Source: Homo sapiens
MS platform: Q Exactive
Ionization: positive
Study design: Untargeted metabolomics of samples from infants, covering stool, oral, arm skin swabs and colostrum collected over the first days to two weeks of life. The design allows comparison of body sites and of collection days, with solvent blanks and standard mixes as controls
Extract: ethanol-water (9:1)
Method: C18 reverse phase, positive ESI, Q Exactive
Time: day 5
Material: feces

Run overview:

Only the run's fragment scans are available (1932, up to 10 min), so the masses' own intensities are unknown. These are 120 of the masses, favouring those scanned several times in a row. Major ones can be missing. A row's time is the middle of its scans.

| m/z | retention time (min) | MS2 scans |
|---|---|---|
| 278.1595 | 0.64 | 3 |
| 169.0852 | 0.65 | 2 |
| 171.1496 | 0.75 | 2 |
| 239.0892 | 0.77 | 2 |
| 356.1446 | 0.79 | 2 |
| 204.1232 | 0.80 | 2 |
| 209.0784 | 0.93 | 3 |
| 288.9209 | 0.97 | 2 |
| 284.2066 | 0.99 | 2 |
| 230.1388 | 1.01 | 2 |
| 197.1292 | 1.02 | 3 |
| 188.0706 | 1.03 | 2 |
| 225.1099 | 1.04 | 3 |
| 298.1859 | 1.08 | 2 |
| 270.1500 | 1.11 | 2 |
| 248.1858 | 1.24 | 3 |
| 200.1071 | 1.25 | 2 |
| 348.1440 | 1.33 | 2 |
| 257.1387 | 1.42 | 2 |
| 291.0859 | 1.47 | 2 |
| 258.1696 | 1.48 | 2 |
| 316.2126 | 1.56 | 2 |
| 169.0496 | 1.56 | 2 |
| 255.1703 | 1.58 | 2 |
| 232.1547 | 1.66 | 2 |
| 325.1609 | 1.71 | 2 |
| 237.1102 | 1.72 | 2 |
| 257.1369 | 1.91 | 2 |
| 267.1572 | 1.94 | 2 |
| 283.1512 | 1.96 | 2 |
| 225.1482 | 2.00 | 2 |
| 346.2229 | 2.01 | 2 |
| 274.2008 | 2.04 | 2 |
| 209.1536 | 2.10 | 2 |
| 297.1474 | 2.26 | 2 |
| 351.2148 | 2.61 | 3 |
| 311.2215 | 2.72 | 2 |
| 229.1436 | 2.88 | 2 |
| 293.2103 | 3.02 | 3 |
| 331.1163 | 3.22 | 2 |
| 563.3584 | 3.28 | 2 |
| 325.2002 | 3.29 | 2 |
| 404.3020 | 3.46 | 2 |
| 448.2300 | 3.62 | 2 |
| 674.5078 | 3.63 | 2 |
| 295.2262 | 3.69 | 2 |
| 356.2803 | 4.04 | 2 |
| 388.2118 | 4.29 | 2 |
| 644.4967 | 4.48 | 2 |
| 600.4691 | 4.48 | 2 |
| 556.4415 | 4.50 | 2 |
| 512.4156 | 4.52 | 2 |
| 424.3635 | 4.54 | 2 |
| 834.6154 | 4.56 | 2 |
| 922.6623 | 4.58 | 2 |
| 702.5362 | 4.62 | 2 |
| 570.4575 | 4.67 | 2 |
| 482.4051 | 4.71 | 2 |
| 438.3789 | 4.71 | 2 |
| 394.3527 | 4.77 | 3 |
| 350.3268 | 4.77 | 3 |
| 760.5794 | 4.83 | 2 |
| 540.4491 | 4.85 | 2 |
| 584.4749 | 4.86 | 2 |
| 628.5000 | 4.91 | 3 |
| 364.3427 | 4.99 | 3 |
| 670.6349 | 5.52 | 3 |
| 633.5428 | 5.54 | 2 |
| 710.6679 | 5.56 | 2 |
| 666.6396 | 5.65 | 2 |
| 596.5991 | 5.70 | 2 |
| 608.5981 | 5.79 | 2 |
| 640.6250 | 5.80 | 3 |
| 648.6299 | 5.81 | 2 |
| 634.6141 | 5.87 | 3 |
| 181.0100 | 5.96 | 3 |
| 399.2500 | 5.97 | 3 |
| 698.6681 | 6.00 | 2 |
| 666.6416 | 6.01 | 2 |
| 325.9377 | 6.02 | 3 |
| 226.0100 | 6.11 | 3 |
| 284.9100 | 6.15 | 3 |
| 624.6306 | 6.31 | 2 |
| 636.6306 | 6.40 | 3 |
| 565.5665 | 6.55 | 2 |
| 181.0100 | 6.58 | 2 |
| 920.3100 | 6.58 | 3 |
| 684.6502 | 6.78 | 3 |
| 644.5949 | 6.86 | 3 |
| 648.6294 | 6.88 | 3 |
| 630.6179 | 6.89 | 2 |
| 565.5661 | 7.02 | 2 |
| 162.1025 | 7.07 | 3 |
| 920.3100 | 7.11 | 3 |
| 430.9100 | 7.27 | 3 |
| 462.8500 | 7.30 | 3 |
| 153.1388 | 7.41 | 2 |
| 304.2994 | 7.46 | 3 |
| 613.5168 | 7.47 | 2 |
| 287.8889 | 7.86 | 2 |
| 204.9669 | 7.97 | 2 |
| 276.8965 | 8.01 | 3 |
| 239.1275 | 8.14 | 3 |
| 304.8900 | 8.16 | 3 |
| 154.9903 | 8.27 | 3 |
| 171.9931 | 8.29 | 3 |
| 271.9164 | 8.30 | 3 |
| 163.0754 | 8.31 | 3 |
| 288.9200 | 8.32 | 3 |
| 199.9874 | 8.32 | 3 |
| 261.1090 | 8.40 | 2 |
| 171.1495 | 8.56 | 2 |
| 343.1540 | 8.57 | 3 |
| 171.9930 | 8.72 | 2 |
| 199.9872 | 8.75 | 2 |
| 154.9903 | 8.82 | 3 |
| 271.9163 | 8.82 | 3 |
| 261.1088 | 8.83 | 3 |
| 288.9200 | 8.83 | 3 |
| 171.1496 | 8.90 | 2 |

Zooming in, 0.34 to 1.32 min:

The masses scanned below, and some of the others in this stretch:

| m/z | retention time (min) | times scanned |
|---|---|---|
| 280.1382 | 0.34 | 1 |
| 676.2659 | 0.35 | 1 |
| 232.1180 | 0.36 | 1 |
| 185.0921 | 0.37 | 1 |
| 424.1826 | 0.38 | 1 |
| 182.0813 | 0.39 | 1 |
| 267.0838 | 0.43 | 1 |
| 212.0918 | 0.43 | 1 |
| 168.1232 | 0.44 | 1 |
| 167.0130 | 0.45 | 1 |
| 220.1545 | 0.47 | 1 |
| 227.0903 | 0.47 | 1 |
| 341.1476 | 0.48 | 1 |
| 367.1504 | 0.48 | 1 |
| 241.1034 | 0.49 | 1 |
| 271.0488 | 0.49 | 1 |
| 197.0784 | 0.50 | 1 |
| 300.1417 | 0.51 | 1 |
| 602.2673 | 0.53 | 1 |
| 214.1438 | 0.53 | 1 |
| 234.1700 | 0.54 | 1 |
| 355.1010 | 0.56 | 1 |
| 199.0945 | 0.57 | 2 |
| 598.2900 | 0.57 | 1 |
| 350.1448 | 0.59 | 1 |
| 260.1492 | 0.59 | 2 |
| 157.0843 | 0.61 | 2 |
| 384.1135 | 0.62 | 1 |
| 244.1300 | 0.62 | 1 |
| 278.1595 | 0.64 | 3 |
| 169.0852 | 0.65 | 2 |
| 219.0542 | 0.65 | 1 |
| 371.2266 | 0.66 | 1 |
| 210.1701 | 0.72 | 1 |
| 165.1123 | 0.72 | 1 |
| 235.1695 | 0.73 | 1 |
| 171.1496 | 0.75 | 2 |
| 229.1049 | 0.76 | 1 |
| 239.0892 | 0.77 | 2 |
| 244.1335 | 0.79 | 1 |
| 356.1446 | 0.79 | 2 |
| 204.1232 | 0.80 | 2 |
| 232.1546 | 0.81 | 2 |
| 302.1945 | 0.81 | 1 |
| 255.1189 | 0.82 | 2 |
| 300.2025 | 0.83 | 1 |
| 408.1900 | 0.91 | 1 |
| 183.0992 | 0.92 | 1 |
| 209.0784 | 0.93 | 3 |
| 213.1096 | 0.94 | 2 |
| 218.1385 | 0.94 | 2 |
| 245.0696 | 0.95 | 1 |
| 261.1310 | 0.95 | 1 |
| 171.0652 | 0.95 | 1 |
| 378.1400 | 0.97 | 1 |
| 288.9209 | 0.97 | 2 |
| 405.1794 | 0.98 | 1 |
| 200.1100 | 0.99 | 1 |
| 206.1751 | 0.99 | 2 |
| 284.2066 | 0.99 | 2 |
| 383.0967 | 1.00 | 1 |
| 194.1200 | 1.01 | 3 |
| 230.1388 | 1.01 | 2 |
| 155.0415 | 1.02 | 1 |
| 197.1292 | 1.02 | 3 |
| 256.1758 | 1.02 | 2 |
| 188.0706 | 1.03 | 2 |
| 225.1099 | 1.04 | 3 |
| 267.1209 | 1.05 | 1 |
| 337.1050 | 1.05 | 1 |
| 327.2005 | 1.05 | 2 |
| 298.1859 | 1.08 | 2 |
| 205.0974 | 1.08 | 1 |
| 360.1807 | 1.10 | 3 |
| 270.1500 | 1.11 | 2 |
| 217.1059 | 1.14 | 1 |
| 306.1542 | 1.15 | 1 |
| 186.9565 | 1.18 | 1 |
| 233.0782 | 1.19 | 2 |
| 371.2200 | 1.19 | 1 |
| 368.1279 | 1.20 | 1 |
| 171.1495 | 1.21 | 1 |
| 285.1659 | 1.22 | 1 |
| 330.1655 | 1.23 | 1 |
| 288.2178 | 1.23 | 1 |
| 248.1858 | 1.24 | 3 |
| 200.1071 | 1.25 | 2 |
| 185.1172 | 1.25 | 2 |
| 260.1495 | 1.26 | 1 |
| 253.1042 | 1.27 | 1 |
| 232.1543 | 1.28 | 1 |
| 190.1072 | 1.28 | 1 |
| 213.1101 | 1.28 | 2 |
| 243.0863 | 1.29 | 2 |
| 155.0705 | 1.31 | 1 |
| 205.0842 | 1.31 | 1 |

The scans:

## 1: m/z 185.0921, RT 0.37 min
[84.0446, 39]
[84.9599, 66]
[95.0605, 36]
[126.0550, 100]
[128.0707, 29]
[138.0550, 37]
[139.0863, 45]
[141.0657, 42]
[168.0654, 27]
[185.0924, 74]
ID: Ion C8H13N2O3+, likely [M+H]+ of C8H12N2O3; structure open.
Fragment ions: 185.0924 C8H13N2O3+ precursor; 168.0654 C8H10NO3+; 141.0657 C6H9N2O2+; 139.0863 C7H11N2O+; 138.0550 C7H8NO2+; 128.0707 C6H10NO2+; 126.0550 C6H8NO2+; 95.0605 C5H7N2+; 84.0446 C4H6NO+

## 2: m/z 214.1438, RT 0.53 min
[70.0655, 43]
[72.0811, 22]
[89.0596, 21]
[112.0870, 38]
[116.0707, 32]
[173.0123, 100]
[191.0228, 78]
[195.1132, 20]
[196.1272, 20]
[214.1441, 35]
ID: The ion is C11H20NO3+. A better scan would help confirm this.

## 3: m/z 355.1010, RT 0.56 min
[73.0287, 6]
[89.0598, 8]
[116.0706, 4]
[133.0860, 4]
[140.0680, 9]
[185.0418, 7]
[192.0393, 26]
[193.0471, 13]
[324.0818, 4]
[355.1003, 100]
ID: [M+Na]+ of C14H20O9; a weak lead is Leonuriside A, COc1cc(O)cc(OC)c1OC1OC(CO)C(O)C(O)C1O or something close to it.
Fragment ions: 355.1003 C14H20NaO9+ precursor; 324.0818 C13H17NaO8+•; 193.0471 C8H10NaO4+; 192.0393 C8H9NaO4+•; 185.0418 C6H10NaO5+; 133.0860 C6H13O3+; 89.0598 C4H9O2+; 73.0287 C3H5O2+
Candidates for C14H20O9 [M+Na]+, with the chance of each: Leonuriside A, COc1cc(O)cc(OC)c1OC1OC(CO)C(O)C(O)C1O: 0.30; Koaburaside, COc1cc(OC2OC(CO)C(O)C(O)C2O)cc(OC)c1O: 0.17; something else: 0.53

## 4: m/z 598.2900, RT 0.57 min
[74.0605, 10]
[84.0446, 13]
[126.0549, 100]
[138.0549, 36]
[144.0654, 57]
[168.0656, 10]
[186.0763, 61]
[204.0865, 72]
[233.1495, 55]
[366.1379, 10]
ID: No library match. No formula scored well. By mass alone: 144.0654 C6H10NO3+, 84.0446 C4H6NO+, 74.0605 C3H8NO+.

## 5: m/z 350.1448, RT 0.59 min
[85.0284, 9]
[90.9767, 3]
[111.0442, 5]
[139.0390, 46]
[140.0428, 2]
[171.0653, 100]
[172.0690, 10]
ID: Comes out with scan 3, and the two masses fit one molecule, C14H20O9, as [M+Na]+ there and [M+NH4]+ here. So this ion is probably C14H24NO9+.
Fragment ions: 171.0653 C8H11O4+; 139.0390 C7H7O3+; 111.0442 C6H7O2+; 85.0284 C4H5O2+
Candidates for C14H20O9 [M+NH4]+, with the chance of each: Koaburaside, COc1cc(OC2OC(CO)C(O)C(O)C2O)cc(OC)c1O: 0.23; Leonuriside A, COc1cc(O)cc(OC)c1OC1OC(CO)C(O)C(O)C1O: 0.10; COc1ccc(O)c(OC2OC(CO)C(O)C(O)C2O)c1OC: 0.05; something else: 0.62

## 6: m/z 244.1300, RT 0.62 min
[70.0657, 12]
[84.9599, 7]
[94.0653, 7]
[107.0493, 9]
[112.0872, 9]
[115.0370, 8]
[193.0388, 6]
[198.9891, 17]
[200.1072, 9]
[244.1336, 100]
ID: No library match. No formula scored well. Losses from the precursor: C5H8O4 to 112.0872. By mass alone: 94.0653 C6H8N+, 70.0657 C4H8N+. Commonly read as 70.0657 (proline immonium), though other structures fit.

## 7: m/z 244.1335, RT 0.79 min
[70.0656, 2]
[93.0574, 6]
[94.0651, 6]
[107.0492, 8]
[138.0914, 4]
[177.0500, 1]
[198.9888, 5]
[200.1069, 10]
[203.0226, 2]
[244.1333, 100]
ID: Ion C15H18NO2+, likely [M+H]+ of C15H17NO2; structure open.
Fragment ions: 244.1333 C15H18NO2+ precursor; 200.1069 C13H14NO+; 138.0914 C8H12NO+; 107.0492 C7H7O+; 94.0651 C6H8N+; 93.0574 C6H7N+•; 70.0656 C4H8N+

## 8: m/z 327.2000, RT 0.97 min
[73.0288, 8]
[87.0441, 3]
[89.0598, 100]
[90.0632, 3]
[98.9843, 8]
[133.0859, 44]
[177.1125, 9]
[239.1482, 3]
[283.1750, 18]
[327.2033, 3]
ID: [M+H]+ of C14H30O8; best candidate, uncertain: heptaethylene glycol, OCCOCCOCCOCCOCCOCCOCCO. Class: Organooxygen compounds.
Fragment ions: 327.2033 C14H31O8+ precursor; 283.1750 C12H27O7+; 177.1125 C8H17O4+; 133.0859 C6H13O3+; 89.0598 C4H9O2+; 73.0288 C3H5O2+
Candidates for C14H30O8 [M+H]+, with the chance of each: heptaethylene glycol, OCCOCCOCCOCCOCCOCCOCCO: 0.58; something else: 0.42

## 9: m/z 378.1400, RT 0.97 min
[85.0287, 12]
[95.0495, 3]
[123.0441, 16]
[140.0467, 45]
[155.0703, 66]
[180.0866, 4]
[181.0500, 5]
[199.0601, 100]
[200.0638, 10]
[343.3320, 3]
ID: Glucosyringic acid, COc1cc(C(=O)O)cc(OC)c1OC1OC(CO)C(O)C(O)C1O or a close isomer (C15H20O10, [M+NH4]+). Class: Tannins.
Fragment ions: 199.0601 C9H11O5+; 181.0500 C9H9O4+; 155.0703 C8H11O3+; 140.0467 C7H8O3+•; 123.0441 C7H7O2+; 85.0287 C4H5O2+
Candidates for C15H20O10 [M+NH4]+, with the chance of each: Glucosyringic acid, COc1cc(C(=O)O)cc(OC)c1OC1OC(CO)C(O)C(O)C1O: 0.40; Benzoic acid + 1O, 2MeO, O-Hex, COc1cc(C(=O)OC2OC(CO)C(O)C(O)C2O)cc(OC)c1O: 0.12; something else: 0.48

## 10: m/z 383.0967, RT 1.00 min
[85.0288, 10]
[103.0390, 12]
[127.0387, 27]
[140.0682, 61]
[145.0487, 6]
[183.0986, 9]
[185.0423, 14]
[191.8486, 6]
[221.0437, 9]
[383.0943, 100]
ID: Appears at about the same time as scan 9, and together they fit one molecule, C15H20O10, as [M+NH4]+ there and [M+Na]+ here. That would make the ion C15H20NaO10+.
Fragment ions: 383.0943 C15H20NaO10+ precursor; 185.0423 C6H10NaO5+; 183.0986 C8H16NaO3+; 145.0487 C6H9O4+; 127.0387 C6H7O3+; 103.0390 C4H7O3+; 85.0288 C4H5O2+
Candidates for C15H20O10 [M+Na]+, with the chance of each: Glucosyringic acid, COc1cc(C(=O)O)cc(OC)c1OC1OC(CO)C(O)C(O)C1O: 0.06; Benzoic acid + 1O, 2MeO, O-Hex, COc1cc(C(=O)OC2OC(CO)C(O)C(O)C2O)cc(OC)c1O: 0.04; something else: 0.90

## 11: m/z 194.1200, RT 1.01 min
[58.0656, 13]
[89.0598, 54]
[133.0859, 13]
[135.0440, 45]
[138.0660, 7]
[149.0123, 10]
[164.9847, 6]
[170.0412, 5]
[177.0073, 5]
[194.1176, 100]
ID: Ion C11H16NO2+, likely [M+H]+ of C11H15NO2; structure open.
Fragment ions: 194.1176 C11H16NO2+ precursor; 135.0440 C8H7O2+; 58.0656 C3H8N+

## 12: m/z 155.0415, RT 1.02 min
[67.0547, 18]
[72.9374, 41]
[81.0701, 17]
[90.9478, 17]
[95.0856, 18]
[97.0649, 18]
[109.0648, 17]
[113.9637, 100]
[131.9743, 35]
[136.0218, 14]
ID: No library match. No formula scored well. By mass alone: 81.0701 C6H9+.

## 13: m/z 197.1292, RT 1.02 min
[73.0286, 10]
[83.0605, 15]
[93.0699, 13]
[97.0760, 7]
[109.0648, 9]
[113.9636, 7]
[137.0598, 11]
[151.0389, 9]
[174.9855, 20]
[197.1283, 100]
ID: Best ion formula, uncertain: C10H17N2O2+.
Fragment ions: 197.1283 C10H17N2O2+ precursor; 137.0598 C8H9O2+; 109.0648 C7H9O+; 97.0760 C5H9N2+; 93.0699 C7H9+; 83.0605 C4H7N2+; 73.0286 C3H5O2+

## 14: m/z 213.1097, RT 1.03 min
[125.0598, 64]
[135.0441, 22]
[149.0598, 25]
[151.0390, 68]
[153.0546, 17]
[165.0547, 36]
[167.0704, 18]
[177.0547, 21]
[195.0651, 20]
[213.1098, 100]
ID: Best ion formula, uncertain: C9H18NaO4+. The call may need more than this one scan. Much of the strong signal is not assigned to this ion.

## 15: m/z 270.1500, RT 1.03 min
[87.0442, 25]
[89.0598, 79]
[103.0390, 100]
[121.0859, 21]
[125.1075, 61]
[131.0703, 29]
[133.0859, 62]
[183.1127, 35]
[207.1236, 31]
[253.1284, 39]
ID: Best ion formula, uncertain: C17H20NO2+. The call may need more than this one scan. Much of the strong signal is not assigned to this ion.

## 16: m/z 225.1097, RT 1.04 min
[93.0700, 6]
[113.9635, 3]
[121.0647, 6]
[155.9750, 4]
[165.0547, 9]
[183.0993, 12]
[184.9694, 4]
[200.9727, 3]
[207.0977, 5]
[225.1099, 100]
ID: Ion C10H18NaO4+, likely [M+Na]+ of C10H18O4; structure open. A better scan would help confirm this.
Fragment ions: 225.1099 C10H18NaO4+ precursor; 207.0977 C10H16NaO3+; 183.0993 C8H16NaO3+; 121.0647 C8H9O+; 93.0700 C7H9+
Candidates for C10H18O4 [M+Na]+, with the chance of each: Sebacic acid, O=C(O)CCCCCCCCC(=O)O: 0.10; something else: 0.90

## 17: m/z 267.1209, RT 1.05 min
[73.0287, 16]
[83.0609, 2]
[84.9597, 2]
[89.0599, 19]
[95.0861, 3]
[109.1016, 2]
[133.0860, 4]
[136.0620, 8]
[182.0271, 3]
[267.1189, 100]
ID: Best ion formula, uncertain: C12H20NaO5+. A better scan would help confirm this.
Fragment ions: 267.1189 C12H20NaO5+ precursor; 133.0860 C6H13O3+; 109.1016 C8H13+; 95.0861 C7H11+; 89.0599 C4H9O2+; 73.0287 C3H5O2+

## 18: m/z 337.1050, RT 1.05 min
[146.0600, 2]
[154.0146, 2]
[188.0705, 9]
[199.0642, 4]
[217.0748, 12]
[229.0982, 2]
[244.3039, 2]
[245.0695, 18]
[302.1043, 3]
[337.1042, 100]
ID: Best ion formula, uncertain: C18H18NaO5+. A better scan would help confirm this.

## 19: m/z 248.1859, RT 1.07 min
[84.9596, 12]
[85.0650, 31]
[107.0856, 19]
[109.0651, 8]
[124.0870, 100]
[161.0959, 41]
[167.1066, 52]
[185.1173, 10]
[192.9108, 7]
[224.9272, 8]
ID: Ion C12H26NO4+, likely [M+NH4]+ of C12H22O4; structure open.

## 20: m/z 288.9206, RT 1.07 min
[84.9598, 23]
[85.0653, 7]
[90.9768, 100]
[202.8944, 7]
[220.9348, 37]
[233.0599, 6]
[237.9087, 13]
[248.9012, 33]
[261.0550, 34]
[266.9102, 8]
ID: Reads as inorganic or metal-containing ion.

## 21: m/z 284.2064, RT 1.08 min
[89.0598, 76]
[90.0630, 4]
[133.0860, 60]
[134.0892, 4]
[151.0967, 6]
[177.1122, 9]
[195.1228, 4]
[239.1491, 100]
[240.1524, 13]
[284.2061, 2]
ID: [M+NH4]+ of C12H26O6; best candidate, uncertain: 3,6,9,12,15-Pentaoxaheptadecan-1-ol, CCOCCOCCOCCOCCOCCO. Class: Organooxygen compounds.
Fragment ions: 284.2061 C12H30NO6+ precursor; 239.1491 C10H23O6+; 195.1228 C8H19O5+; 151.0967 C6H15O4+; 133.0860 C6H13O3+; 89.0598 C4H9O2+
Candidates for C12H26O6 [M+NH4]+, with the chance of each: 3,6,9,12,15-Pentaoxaheptadecan-1-ol, CCOCCOCCOCCOCCOCCO: 0.55; something else: 0.45

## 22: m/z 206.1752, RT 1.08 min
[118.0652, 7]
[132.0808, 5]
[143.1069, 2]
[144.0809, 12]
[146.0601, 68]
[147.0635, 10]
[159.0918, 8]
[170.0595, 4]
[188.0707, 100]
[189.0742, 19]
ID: Best ion formula, uncertain: C10H24NO3+. A better scan would help confirm this. Much of the strong signal is not assigned to this ion.

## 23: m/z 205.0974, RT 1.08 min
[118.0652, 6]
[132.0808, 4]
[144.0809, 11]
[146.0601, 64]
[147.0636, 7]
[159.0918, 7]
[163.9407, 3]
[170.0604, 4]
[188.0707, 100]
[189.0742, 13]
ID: Tryptophan, C11H12N2O2, [M+H]+, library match (level 2). SMILES NC(Cc1c[nH]c2ccccc12)C(=O)O Alternative with the same formula: O=C(O)CNCc1c[nH]c2ccccc12.
Fragment ions: 188.0707 C11H10NO2+; 170.0604 C11H8NO+; 159.0918 C10H11N2+; 146.0601 C9H8NO+; 144.0809 C10H10N+; 132.0808 C9H10N+; 118.0652 C8H8N+

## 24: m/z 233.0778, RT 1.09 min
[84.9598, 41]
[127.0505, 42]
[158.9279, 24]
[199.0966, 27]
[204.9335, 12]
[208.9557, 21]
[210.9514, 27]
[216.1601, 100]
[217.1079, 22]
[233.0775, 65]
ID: Best ion formula, uncertain: C11H14NaO4+. A better scan would help confirm this. Much of the strong signal is not assigned to this ion.

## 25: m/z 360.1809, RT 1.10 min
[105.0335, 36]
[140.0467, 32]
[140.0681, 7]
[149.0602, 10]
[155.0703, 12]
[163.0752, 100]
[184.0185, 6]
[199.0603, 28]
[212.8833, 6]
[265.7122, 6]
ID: Best ion formula, uncertain: C20H26NO5+.
Fragment ions: 199.0603 C9H11O5+; 163.0752 C10H11O2+; 155.0703 C8H11O3+; 149.0602 C9H9O2+; 140.0467 C7H8O3+•; 105.0335 C7H5O+
Candidates for C20H22O5 [M+NH4]+, with the chance of each: Di(propylene glycol) dibenzoate, CC(COCC(C)OC(=O)c1ccccc1)OC(=O)c1ccccc1: 0.31; 2-(2-benzoyloxypropoxy)propyl benzoate, CC(COC(=O)c1ccccc1)OCC(C)OC(=O)c1ccccc1: 0.10; 3-(3-benzoyloxypropoxy)propyl benzoate, O=C(OCCCOCCCOC(=O)c1ccccc1)c1ccccc1: 0.09; 2-(1-benzoyloxypropan-2-yloxy)propyl benzoate, CC(COC(=O)c1ccccc1)OC(C)COC(=O)c1ccccc1: 0.04; something else: 0.46

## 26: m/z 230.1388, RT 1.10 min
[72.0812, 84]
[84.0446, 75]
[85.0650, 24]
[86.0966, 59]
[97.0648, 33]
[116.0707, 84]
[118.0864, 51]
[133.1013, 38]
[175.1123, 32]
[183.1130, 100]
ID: The ion is C11H20NO4+.
Fragment ions: 133.1013 C10H13+; 118.0864 C5H12NO2+; 116.0707 C5H10NO2+; 97.0648 C6H9O+; 86.0966 C5H12N+; 85.0650 C5H9O+; 84.0446 C4H6NO+; 72.0812 C4H10N+

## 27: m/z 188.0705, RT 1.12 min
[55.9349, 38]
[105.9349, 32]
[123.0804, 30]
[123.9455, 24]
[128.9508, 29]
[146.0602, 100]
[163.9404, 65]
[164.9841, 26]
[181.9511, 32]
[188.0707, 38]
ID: Elutes with scan 23, and the two masses fit one molecule, C11H12N2O2, as [M+H]+ there and [M+H-NH3]+ here. That would make the ion C11H10NO2+.

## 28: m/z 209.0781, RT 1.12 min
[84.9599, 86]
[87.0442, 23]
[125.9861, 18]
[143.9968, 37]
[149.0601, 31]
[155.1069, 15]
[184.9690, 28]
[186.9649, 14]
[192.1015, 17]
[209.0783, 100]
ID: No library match. No formula scored well. By mass alone: 87.0442 C4H7O2+.

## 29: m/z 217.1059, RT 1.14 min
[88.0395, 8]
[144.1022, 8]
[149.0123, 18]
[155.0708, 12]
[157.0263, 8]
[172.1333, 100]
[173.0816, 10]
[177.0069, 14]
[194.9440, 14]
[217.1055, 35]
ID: Best ion formula, uncertain: C10H17O5+. A better scan would help confirm this. Much of the strong signal is not assigned to this ion.

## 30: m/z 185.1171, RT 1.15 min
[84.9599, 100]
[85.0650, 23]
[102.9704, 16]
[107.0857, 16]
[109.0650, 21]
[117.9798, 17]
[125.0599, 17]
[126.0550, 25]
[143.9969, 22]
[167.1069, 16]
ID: Ion C10H17O3+, likely [M+H]+ of C10H16O3; structure open. Much of the strong signal is not assigned to this ion.

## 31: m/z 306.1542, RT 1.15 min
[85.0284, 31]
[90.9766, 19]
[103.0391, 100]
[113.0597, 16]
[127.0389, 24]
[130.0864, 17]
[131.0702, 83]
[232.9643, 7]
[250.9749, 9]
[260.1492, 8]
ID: Best ion formula, uncertain: C13H24NO7+.
Fragment ions: 260.1492 C12H22NO5+; 131.0702 C6H11O3+; 130.0864 C6H12NO2+; 127.0389 C6H7O3+; 113.0597 C6H9O2+; 103.0391 C4H7O3+; 85.0284 C4H5O2+

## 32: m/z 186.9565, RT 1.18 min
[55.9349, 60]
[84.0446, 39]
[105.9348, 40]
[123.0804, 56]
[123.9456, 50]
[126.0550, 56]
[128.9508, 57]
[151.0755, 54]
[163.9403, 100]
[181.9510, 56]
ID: Reads as inorganic or metal-containing ion. A better scan would help confirm this.

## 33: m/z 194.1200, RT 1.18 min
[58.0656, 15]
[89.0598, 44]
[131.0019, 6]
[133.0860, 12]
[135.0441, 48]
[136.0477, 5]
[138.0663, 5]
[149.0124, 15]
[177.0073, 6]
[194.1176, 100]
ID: Ion C11H16NO2+, likely [M+H]+ of C11H15NO2; structure open.
Fragment ions: 194.1176 C11H16NO2+ precursor; 135.0441 C8H7O2+; 58.0656 C3H8N+

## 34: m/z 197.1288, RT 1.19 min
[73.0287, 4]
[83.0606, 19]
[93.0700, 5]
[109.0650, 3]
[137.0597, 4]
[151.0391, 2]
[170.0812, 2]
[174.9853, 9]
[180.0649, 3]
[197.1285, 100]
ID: Best ion formula, uncertain: C10H17N2O2+.
Fragment ions: 197.1285 C10H17N2O2+ precursor; 137.0597 C8H9O2+; 109.0650 C7H9O+; 93.0700 C7H9+; 83.0606 C4H7N2+; 73.0287 C3H5O2+

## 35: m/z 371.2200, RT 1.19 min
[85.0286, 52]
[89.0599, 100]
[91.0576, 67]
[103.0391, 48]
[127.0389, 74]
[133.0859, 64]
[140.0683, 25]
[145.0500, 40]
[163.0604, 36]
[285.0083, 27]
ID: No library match. No formula scored well. By mass alone: 103.0391 C4H7O3+, 89.0599 C4H9O2+, 85.0286 C4H5O2+. Commonly read as 89.0599 (polyethylene glycol unit), though other structures fit.

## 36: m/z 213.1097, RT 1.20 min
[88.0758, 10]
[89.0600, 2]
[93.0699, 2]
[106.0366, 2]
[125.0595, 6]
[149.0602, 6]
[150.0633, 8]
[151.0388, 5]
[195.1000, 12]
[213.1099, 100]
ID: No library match. No formula scored well. Losses from the precursor: H2O to 195.1000. By mass alone: 89.0600 C4H9O2+, 88.0758 C4H10NO+. Commonly read as 89.0600 (polyethylene glycol unit), though other structures fit.

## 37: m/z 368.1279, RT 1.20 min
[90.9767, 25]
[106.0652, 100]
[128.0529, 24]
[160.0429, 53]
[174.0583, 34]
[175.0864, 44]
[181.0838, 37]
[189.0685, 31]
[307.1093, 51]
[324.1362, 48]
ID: [M+H]+ of C16H21N3O5S; a weak lead is CC1(C)SC(C(NC(=O)C(N)c2ccccc2)C(=O)O)NC1C(=O)O or something close to it.
Fragment ions: 324.1362 C15H22N3O3S+; 307.1093 C15H19N2O3S+; 189.0685 C7H13N2O2S+; 181.0838 C8H11N3O2+•; 175.0864 C10H11N2O+; 174.0583 C7H12NO2S+; 160.0429 C6H10NO2S+; 128.0529 C6H10NS+; 106.0652 C7H8N+

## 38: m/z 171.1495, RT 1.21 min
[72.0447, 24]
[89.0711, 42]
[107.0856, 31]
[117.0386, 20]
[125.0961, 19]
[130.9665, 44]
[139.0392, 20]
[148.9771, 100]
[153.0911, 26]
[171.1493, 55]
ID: Best ion formula, uncertain: C9H19N2O+. Much of the strong signal is not assigned to this ion.

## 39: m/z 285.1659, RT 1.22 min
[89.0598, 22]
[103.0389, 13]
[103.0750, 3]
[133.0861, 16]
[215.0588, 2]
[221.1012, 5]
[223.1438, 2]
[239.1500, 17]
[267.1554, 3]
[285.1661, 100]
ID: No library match. Candidate ion formulas, none certain: C10H25N2O7+, score 0.82. The first would be C10H24N2O7 as [M+H]+. Under C10H25N2O7+: assigned product ions: 267.1554 C10H23N2O6+, 221.1012 C9H17O6+, 133.0861 C6H13O3+, 103.0750 C5H11O2+, 103.0389 C4H7O3+, 89.0598 C4H9O2+. Losses from the precursor: H2O to 267.1554.

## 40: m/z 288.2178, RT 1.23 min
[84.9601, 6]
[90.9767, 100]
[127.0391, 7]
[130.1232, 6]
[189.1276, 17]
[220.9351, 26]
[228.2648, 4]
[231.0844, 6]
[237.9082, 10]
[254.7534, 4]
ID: Best ion formula, uncertain: C15H30NO4+. A better scan would help confirm this. Much of the strong signal is not assigned to this ion.

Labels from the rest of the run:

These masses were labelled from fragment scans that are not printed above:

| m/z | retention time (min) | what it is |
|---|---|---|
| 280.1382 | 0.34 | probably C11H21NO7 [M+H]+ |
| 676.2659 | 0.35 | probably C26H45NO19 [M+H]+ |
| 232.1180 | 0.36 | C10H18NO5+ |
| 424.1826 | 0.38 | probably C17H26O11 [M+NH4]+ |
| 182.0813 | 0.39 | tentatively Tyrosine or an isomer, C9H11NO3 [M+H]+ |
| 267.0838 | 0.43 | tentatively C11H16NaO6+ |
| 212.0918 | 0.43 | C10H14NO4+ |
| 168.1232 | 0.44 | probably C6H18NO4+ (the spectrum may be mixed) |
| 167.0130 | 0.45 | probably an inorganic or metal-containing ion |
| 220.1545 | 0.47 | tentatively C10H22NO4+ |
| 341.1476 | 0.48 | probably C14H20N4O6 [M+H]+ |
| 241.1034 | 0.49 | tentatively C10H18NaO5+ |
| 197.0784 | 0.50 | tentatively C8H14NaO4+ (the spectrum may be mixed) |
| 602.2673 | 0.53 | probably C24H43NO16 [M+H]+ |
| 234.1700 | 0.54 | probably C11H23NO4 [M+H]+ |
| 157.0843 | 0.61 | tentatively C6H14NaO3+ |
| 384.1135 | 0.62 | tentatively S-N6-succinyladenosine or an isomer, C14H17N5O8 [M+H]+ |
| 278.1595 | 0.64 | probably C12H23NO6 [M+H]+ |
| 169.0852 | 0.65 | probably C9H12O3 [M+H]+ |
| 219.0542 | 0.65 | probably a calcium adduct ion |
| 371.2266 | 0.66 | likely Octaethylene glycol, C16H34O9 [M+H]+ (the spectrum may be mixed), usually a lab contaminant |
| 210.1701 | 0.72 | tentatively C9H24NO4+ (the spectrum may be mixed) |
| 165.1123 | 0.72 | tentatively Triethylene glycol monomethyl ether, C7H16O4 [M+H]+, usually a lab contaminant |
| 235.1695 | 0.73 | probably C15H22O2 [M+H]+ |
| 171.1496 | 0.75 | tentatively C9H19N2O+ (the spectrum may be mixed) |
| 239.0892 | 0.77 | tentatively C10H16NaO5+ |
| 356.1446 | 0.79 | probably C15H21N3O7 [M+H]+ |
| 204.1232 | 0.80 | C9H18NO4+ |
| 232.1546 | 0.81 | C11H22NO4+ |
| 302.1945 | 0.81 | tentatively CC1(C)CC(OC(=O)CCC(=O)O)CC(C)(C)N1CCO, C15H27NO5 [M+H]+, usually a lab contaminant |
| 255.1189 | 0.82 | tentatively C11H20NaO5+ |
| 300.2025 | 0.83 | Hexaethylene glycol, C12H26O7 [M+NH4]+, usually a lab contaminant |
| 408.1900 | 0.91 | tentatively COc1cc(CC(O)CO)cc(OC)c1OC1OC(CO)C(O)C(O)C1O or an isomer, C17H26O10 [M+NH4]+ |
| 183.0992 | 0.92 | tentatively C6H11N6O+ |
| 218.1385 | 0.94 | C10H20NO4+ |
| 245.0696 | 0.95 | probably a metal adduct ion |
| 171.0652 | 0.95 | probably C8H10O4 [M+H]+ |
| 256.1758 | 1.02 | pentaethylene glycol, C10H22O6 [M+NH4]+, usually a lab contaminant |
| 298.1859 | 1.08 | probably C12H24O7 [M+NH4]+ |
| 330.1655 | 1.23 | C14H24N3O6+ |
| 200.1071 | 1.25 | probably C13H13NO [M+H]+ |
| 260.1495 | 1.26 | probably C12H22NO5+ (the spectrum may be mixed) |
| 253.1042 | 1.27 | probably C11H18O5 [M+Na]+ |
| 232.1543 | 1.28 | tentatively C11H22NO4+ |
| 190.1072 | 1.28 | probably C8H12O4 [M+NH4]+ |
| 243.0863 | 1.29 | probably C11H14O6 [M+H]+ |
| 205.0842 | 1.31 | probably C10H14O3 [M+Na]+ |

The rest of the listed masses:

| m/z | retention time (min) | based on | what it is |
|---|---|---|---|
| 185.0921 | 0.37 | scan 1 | probably C8H12N2O3 [M+H]+ |
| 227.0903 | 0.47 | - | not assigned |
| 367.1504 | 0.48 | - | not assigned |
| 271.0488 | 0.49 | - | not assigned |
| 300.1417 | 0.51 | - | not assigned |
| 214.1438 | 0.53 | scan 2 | probably C11H20NO3+ |
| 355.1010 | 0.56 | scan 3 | tentatively Leonuriside A or an isomer, C14H20O9 [M+Na]+ |
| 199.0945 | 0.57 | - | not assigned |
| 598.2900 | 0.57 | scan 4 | not assigned |
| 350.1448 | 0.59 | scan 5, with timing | probably [M+NH4]+ of the molecule that gives 355.1010 (tentatively Leonuriside A or an isomer) |
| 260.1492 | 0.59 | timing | probably [M+H-H2O]+ of the molecule that gives 278.1595 (C12H23NO6) |
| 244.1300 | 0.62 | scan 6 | not assigned |
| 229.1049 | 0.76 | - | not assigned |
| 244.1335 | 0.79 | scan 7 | probably C15H17NO2 [M+H]+ |
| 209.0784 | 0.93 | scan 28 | not assigned |
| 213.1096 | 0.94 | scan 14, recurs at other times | tentatively C9H18NaO4+ (the spectrum may be mixed) (perhaps background, or a peak's tail) |
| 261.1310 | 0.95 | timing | probably [M+Na]+ of the molecule that gives 256.1758 (pentaethylene glycol), usually a lab contaminant |
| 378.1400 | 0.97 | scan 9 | Glucosyringic acid or an isomer, C15H20O10 [M+NH4]+ |
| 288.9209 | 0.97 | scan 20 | probably an inorganic or metal-containing ion |
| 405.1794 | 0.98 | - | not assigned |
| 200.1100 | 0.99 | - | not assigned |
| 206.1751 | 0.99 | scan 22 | tentatively C10H24NO3+ (the spectrum may be mixed) |
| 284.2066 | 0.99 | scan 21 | tentatively 3,6,9,12,15-Pentaoxaheptadecan-1-ol, C12H26O6 [M+NH4]+, usually a lab contaminant |
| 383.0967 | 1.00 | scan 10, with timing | probably [M+Na]+ of the molecule that gives 378.1400 (Glucosyringic acid or an isomer) |
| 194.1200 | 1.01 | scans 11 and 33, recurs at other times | probably C11H15NO2 [M+H]+ (perhaps background, or a peak's tail) |
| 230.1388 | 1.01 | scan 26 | C11H20NO4+ |
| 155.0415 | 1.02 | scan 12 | not assigned |
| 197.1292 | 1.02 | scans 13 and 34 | tentatively C10H17N2O2+ |
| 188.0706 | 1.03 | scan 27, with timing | probably [M+H-NH3]+ of the molecule that gives 205.0974 (putatively Tryptophan or an isomer) |
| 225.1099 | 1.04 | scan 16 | probably C10H18O4 [M+Na]+ |
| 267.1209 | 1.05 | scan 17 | tentatively C12H20NaO5+ |
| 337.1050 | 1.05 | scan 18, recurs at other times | tentatively C18H18NaO5+ (perhaps background, or a peak's tail) |
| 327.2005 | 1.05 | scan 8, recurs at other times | tentatively heptaethylene glycol, C14H30O8 [M+H]+, usually a lab contaminant (perhaps background, or a peak's tail) |
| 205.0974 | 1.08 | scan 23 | putatively Tryptophan or an isomer, C11H12N2O2 [M+H]+ |
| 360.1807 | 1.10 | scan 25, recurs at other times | tentatively C20H26NO5+ (perhaps background, or a peak's tail) |
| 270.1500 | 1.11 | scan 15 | tentatively C17H20NO2+ (the spectrum may be mixed) |
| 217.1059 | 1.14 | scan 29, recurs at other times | tentatively C10H17O5+ (the spectrum may be mixed) (perhaps background, or a peak's tail) |
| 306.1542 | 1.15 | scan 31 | tentatively C13H24NO7+ |
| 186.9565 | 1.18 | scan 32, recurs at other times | probably an inorganic or metal-containing ion (perhaps background, or a peak's tail) |
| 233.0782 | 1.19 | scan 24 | tentatively C11H14NaO4+ (the spectrum may be mixed) |
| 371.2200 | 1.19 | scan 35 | not assigned |
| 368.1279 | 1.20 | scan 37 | tentatively CC1(C)SC(C(NC(=O)C(N)c2ccccc2)C(=O)O)NC1C(=O)O or an isomer, C16H21N3O5S [M+H]+ |
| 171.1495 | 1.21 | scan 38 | tentatively C9H19N2O+ (the spectrum may be mixed) |
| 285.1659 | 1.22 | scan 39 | not assigned |
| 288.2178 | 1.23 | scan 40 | tentatively C15H30NO4+ (the spectrum may be mixed) |
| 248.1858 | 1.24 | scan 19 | probably C12H22O4 [M+NH4]+ |
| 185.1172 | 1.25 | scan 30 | probably C10H16O3 [M+H]+ (the spectrum may be mixed) |
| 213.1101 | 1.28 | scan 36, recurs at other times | not assigned (perhaps background, or a peak's tail) |
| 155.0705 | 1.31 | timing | probably [M+H-H2O]+ of the molecule that gives 190.1072 (C8H12O4) |

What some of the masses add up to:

- At 0.56 min, 2 masses probably come from one molecule, tentatively Leonuriside A or an isomer (C14H20O9): 355.1010 [M+Na]+ and 350.1448 [M+NH4]+.
- At 0.64 min, 2 masses probably come from one molecule, C12H23NO6: 278.1595 [M+H]+ and 260.1492 [M+H-H2O]+.
- At 0.97 min, 2 masses probably come from one molecule, Glucosyringic acid or an isomer (C15H20O10): 378.1400 [M+NH4]+ and 383.0967 [M+Na]+.
- At 1.02 min, 2 masses probably come from one molecule, pentaethylene glycol (C10H22O6), usually a lab contaminant: 256.1758 [M+NH4]+ and 261.1310 [M+Na]+.
- At 1.08 min, 2 masses probably come from one molecule, putatively Tryptophan or an isomer (C11H12N2O2): 205.0974 [M+H]+ and 188.0706 [M+H-NH3]+.
- At 1.28 min, 2 masses probably come from one molecule, C8H12O4: 190.1072 [M+NH4]+ and 155.0705 [M+H-H2O]+.